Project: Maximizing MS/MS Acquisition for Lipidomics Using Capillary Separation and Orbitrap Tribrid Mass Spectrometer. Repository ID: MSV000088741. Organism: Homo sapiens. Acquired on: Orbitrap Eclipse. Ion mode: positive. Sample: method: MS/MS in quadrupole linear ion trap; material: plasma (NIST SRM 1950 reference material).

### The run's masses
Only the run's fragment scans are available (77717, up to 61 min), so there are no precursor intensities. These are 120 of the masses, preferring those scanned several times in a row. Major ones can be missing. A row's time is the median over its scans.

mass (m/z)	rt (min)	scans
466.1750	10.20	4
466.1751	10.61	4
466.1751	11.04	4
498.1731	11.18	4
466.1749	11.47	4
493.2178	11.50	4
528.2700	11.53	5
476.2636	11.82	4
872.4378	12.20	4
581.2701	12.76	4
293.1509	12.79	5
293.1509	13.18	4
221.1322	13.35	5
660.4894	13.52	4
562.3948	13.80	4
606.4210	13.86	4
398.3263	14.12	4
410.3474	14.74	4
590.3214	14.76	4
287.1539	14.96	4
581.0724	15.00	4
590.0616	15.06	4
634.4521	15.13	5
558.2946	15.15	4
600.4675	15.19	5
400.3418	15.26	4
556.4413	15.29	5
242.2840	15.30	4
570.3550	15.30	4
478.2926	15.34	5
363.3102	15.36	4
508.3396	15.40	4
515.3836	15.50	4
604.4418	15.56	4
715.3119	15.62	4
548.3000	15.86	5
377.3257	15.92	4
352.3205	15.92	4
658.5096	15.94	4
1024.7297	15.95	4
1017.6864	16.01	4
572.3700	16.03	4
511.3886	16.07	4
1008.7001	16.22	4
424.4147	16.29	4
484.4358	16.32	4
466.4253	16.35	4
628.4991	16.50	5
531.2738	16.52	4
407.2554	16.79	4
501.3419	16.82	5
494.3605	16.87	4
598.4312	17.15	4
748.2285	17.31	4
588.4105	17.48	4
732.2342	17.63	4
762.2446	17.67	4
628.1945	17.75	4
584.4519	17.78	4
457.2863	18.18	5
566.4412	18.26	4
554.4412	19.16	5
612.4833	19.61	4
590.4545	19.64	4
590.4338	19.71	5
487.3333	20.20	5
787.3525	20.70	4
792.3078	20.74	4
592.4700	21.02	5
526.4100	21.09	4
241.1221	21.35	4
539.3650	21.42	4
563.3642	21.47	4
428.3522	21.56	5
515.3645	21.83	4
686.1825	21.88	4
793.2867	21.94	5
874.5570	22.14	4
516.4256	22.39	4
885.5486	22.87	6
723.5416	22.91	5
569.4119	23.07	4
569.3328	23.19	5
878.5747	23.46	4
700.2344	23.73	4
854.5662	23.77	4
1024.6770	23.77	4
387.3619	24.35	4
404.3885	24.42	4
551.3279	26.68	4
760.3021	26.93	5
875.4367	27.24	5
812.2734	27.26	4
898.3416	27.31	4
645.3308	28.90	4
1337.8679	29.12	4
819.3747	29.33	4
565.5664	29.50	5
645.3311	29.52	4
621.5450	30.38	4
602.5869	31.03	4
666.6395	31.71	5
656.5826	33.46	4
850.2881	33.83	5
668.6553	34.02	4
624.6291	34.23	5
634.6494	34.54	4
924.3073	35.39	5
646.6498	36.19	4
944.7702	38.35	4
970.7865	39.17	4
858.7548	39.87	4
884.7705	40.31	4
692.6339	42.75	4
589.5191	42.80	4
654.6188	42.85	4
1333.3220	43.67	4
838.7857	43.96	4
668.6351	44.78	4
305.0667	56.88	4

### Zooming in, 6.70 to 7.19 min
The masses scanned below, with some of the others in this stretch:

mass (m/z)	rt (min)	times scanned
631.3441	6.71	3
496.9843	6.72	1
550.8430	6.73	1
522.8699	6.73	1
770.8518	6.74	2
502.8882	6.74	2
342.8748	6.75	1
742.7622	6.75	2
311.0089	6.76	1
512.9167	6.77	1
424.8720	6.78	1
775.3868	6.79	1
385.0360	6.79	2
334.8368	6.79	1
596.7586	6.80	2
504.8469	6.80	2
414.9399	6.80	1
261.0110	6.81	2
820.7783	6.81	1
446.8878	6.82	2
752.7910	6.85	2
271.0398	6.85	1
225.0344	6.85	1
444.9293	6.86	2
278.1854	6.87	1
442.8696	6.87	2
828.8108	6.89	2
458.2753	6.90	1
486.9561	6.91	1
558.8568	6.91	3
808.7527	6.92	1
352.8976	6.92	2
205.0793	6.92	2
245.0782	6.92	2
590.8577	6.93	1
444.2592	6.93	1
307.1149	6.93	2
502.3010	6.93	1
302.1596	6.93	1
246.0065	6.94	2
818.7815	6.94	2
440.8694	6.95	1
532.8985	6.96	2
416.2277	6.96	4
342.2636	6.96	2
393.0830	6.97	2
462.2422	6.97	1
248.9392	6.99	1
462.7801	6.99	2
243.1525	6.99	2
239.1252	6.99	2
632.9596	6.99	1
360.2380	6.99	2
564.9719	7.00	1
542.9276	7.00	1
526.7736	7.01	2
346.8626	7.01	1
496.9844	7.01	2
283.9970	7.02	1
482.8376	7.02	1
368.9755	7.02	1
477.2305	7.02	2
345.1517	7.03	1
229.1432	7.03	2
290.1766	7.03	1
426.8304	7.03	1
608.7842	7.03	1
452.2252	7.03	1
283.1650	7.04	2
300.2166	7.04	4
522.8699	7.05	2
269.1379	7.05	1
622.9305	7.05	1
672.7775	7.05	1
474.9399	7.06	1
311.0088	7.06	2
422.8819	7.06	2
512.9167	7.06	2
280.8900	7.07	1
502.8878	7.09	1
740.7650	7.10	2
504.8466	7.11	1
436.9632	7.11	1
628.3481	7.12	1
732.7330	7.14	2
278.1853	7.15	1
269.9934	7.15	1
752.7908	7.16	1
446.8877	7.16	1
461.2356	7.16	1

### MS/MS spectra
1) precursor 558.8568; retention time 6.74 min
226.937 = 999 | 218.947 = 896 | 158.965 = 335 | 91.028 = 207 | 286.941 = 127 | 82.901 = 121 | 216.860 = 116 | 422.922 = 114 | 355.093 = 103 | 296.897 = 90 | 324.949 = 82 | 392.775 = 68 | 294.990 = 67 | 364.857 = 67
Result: Reads as inorganic or metal-containing ion. Estimated probability 0.65.

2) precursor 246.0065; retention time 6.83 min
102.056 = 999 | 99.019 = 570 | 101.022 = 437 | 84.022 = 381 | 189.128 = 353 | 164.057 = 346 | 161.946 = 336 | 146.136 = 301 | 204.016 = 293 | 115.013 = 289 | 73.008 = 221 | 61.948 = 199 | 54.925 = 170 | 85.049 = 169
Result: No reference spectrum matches. Formula: undetermined.

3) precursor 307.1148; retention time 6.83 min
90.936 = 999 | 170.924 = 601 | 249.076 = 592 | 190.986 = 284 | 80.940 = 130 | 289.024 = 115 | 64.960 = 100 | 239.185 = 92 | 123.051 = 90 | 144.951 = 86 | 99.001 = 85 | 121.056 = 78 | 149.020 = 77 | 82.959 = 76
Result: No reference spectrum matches. Formula: undetermined.

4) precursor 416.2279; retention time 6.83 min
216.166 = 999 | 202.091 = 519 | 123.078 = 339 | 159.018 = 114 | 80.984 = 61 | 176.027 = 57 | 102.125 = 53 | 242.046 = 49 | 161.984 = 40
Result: Ion formula C20H34NO8+; adduct and structure open. A better scan would help confirm this. Much of the strong signal is not assigned to this ion.

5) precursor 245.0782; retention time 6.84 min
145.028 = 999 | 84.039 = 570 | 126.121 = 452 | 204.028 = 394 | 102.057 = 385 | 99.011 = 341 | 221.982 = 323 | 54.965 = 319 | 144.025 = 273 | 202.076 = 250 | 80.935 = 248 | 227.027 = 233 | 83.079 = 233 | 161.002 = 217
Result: Ion formula probably C12H14NaO4+.

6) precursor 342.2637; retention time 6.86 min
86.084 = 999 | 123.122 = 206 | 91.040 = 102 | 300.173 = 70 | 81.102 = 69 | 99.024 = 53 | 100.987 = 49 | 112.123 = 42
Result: Ion formula probably C19H36NO4+. A better scan would help confirm this. Much of the strong signal is not assigned to this ion.

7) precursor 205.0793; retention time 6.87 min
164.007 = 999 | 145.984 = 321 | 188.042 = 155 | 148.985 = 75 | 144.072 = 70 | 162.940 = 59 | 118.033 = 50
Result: Ion formula probably C11H13N2S+. A better scan would help confirm this. Much of the strong signal is not assigned to this ion.

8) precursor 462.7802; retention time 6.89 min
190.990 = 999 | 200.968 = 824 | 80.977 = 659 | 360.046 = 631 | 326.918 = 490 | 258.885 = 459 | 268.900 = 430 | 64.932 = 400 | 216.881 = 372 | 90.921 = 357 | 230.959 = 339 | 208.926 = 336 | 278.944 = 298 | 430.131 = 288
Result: Reads as inorganic or metal-containing ion. Estimated probability 0.65.

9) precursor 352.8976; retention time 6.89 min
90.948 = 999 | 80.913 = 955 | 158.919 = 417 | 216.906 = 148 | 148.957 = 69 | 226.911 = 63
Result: Reads as inorganic or metal-containing ion. Estimated probability 0.65.

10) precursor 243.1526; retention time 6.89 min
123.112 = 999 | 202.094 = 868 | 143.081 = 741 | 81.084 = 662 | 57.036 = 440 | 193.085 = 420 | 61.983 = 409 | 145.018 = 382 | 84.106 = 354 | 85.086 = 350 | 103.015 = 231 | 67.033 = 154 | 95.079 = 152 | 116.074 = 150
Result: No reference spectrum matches. Formula: undetermined.

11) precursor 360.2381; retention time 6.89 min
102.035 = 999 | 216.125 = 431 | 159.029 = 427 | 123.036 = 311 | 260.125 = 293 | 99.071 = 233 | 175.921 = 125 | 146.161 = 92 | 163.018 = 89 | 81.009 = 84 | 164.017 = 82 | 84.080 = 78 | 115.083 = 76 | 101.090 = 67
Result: Ion formula probably C18H34NO6+.

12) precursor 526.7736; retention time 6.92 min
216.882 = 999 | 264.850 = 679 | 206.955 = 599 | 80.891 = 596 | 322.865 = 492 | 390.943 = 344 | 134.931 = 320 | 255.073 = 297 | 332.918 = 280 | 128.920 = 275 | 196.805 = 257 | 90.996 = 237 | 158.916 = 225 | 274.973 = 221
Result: Reads as inorganic or metal-containing ion. Estimated probability 0.65.

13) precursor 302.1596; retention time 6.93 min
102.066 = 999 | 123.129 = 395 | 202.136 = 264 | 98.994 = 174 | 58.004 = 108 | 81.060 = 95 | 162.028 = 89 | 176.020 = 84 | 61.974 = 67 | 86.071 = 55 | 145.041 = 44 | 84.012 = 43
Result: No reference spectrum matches. Formula: undetermined.

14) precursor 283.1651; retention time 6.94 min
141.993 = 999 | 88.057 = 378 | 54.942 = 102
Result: Ion formula probably C14H23N2O4+. A better scan would help confirm this. Much of the strong signal is not assigned to this ion.

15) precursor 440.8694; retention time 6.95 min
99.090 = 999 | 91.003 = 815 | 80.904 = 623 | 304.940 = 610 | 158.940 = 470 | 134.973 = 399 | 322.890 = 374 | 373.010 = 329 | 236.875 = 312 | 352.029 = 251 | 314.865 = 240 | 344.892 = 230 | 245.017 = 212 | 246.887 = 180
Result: Reads as inorganic or metal-containing ion. Estimated probability 0.65.

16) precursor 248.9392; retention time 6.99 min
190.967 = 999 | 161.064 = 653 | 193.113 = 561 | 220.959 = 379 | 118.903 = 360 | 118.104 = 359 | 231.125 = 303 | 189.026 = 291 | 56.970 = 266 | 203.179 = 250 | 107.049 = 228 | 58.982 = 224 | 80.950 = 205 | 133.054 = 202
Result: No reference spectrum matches. Formula: undetermined.

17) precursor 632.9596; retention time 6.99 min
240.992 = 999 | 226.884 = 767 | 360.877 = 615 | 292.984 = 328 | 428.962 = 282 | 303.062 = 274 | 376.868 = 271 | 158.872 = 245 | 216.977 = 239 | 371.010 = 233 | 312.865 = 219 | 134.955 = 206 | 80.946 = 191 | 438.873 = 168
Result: Reads as inorganic or metal-containing ion. Estimated probability 0.65.

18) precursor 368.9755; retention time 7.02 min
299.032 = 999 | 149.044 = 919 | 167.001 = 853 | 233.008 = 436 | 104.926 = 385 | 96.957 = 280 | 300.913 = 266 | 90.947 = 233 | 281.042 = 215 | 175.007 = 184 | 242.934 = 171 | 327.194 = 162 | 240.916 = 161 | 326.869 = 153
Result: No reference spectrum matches. Formula: undetermined. Precursor loses C5H8 to 300.913.

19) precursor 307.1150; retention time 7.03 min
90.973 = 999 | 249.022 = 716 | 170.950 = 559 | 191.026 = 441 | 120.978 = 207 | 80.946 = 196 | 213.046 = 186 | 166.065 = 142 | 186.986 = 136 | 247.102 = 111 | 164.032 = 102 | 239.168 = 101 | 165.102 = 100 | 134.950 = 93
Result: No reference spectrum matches. Formula: undetermined.

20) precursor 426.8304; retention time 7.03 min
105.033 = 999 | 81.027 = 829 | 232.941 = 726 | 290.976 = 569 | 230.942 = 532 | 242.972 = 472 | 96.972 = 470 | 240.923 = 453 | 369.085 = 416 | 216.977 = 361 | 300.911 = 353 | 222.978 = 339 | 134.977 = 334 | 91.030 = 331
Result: Reads as inorganic or metal-containing ion. Estimated probability 0.65.

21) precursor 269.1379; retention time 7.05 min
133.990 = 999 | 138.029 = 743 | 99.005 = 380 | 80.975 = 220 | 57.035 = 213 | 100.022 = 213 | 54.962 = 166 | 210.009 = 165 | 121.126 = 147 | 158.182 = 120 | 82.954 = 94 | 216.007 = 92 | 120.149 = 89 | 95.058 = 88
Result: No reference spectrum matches. Formula: undetermined.

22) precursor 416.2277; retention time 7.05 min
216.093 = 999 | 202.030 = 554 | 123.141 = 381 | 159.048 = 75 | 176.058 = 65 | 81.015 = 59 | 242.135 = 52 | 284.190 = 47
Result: Ion formula C20H34NO8+; adduct and structure open. A better scan would help confirm this. Estimated probability 0.94.
Peaks:
216.093 = C17H12+•

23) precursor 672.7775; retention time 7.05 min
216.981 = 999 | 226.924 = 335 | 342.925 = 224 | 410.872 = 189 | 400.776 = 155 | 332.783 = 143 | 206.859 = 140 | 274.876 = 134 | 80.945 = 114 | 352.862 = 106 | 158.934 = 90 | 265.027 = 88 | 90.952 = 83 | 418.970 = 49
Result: Reads as inorganic or metal-containing ion. Estimated probability 0.65.

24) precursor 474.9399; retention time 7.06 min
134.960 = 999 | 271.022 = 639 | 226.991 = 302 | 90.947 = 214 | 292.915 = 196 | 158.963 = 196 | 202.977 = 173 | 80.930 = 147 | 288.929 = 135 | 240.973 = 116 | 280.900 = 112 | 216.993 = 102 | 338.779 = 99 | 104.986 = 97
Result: Reads as inorganic or metal-containing ion. Estimated probability 0.65.

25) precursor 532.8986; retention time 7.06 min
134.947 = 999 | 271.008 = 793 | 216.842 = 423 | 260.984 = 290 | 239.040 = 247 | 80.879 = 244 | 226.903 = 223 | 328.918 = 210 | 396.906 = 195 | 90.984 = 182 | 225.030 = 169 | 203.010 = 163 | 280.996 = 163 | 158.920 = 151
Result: Reads as inorganic or metal-containing ion. Estimated probability 0.65.

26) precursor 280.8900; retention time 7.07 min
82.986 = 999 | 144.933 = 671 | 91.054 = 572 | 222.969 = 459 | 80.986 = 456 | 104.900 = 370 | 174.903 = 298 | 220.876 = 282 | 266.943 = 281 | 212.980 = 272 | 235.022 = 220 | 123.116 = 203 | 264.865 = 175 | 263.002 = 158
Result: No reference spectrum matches. Formula: undetermined.

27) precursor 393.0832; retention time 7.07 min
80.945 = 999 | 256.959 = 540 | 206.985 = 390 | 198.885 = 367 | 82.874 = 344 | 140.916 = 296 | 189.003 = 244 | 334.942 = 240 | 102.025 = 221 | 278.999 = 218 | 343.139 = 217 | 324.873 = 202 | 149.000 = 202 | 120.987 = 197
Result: Reads as inorganic or metal-containing ion. Estimated probability 0.65.

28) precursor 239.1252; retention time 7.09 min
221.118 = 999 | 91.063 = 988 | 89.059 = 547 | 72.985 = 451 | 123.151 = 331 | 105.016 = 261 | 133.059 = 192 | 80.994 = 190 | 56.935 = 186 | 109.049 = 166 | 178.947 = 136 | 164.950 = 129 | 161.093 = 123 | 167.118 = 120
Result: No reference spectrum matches. Formula: undetermined.

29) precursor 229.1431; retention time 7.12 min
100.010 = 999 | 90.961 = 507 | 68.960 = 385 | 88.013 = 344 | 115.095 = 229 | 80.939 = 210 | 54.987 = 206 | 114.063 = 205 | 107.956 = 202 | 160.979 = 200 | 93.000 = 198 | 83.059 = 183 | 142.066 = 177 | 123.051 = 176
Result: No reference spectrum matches. Formula: undetermined.

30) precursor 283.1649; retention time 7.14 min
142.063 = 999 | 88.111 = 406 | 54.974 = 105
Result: Ion formula probably C14H23N2O4+. Another ion of the same compound would help confirm this.

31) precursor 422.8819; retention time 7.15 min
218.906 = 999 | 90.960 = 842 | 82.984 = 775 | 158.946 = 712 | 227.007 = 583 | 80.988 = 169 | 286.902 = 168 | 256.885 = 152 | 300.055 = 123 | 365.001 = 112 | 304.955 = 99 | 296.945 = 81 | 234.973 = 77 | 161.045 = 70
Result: Reads as inorganic or metal-containing ion. Estimated probability 0.65.

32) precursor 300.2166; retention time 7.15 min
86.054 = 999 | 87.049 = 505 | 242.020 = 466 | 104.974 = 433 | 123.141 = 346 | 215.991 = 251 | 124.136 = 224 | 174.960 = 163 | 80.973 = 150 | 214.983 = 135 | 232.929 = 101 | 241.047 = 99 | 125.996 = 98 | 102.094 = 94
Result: Ion formula probably C16H30NO4+. A better scan would help confirm this. Much of the strong signal is not assigned to this ion.

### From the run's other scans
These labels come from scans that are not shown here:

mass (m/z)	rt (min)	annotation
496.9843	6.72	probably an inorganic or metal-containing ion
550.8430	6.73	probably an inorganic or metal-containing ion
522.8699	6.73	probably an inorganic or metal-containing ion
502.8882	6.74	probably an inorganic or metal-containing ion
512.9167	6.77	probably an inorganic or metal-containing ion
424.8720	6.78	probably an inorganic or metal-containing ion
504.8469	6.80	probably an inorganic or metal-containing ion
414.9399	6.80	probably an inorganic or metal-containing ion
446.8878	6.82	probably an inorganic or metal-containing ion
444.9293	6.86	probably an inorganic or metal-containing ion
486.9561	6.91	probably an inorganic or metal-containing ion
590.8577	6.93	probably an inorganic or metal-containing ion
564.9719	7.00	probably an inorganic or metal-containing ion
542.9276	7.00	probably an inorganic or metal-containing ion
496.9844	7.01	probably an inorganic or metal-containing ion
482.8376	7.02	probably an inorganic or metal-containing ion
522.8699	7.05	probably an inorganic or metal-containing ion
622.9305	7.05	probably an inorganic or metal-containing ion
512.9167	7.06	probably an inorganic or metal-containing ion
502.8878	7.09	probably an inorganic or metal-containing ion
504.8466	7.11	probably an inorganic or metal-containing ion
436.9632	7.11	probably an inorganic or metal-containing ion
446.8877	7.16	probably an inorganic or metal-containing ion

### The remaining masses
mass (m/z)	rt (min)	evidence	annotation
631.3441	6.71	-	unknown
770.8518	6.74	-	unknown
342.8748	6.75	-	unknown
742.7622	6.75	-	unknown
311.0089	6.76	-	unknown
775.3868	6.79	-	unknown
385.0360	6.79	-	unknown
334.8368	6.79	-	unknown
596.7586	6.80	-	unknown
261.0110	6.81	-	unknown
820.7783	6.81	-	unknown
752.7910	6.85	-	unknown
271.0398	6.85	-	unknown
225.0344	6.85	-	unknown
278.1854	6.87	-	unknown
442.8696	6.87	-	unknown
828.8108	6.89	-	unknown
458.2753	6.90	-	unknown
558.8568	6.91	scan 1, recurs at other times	probably an inorganic or metal-containing ion (perhaps background, or a peak's tail)
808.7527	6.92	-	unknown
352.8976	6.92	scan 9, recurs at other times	probably an inorganic or metal-containing ion (perhaps background, or a peak's tail)
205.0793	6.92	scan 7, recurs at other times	tentatively C11H13N2S+ (the spectrum may be mixed) (perhaps background, or a peak's tail)
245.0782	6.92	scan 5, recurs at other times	tentatively C12H14NaO4+ (perhaps background, or a peak's tail)
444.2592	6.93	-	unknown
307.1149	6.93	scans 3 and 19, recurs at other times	unknown (perhaps background, or a peak's tail)
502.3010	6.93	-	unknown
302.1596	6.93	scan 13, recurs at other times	unknown (perhaps background, or a peak's tail)
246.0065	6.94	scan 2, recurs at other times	unknown (perhaps background, or a peak's tail)
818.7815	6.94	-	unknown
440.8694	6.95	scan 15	probably an inorganic or metal-containing ion
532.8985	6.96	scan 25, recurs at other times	probably an inorganic or metal-containing ion (perhaps background, or a peak's tail)
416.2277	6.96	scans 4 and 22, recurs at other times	probably C20H34NO8+ (the spectrum may be mixed) (perhaps background, or a peak's tail)
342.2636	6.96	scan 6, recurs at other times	tentatively C19H36NO4+ (the spectrum may be mixed) (perhaps background, or a peak's tail)
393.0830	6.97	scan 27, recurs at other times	probably an inorganic or metal-containing ion (perhaps background, or a peak's tail)
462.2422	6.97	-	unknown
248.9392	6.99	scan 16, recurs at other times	unknown (perhaps background, or a peak's tail)
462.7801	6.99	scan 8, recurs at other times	probably an inorganic or metal-containing ion (perhaps background, or a peak's tail)
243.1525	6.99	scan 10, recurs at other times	unknown (perhaps background, or a peak's tail)
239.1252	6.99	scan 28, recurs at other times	unknown (perhaps background, or a peak's tail)
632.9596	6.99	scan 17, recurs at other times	probably an inorganic or metal-containing ion (perhaps background, or a peak's tail)
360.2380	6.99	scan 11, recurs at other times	tentatively C18H34NO6+ (perhaps background, or a peak's tail)
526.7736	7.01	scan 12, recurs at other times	probably an inorganic or metal-containing ion (perhaps background, or a peak's tail)
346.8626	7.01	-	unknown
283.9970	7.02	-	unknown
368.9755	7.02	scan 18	unknown
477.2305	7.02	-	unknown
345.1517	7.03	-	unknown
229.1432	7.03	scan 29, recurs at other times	unknown (perhaps background, or a peak's tail)
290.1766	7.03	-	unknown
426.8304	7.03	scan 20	probably an inorganic or metal-containing ion
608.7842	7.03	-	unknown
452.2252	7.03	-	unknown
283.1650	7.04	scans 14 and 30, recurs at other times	tentatively C14H23N2O4+ (the spectrum may be mixed) (perhaps background, or a peak's tail)
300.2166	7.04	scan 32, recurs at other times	tentatively C16H30NO4+ (the spectrum may be mixed) (perhaps background, or a peak's tail)
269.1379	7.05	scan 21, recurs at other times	unknown (perhaps background, or a peak's tail)
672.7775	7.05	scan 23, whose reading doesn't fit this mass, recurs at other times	unknown (perhaps background, or a peak's tail)
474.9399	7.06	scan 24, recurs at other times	probably an inorganic or metal-containing ion (perhaps background, or a peak's tail)
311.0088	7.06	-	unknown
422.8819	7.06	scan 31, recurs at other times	probably an inorganic or metal-containing ion (perhaps background, or a peak's tail)
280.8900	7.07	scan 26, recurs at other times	unknown (perhaps background, or a peak's tail)
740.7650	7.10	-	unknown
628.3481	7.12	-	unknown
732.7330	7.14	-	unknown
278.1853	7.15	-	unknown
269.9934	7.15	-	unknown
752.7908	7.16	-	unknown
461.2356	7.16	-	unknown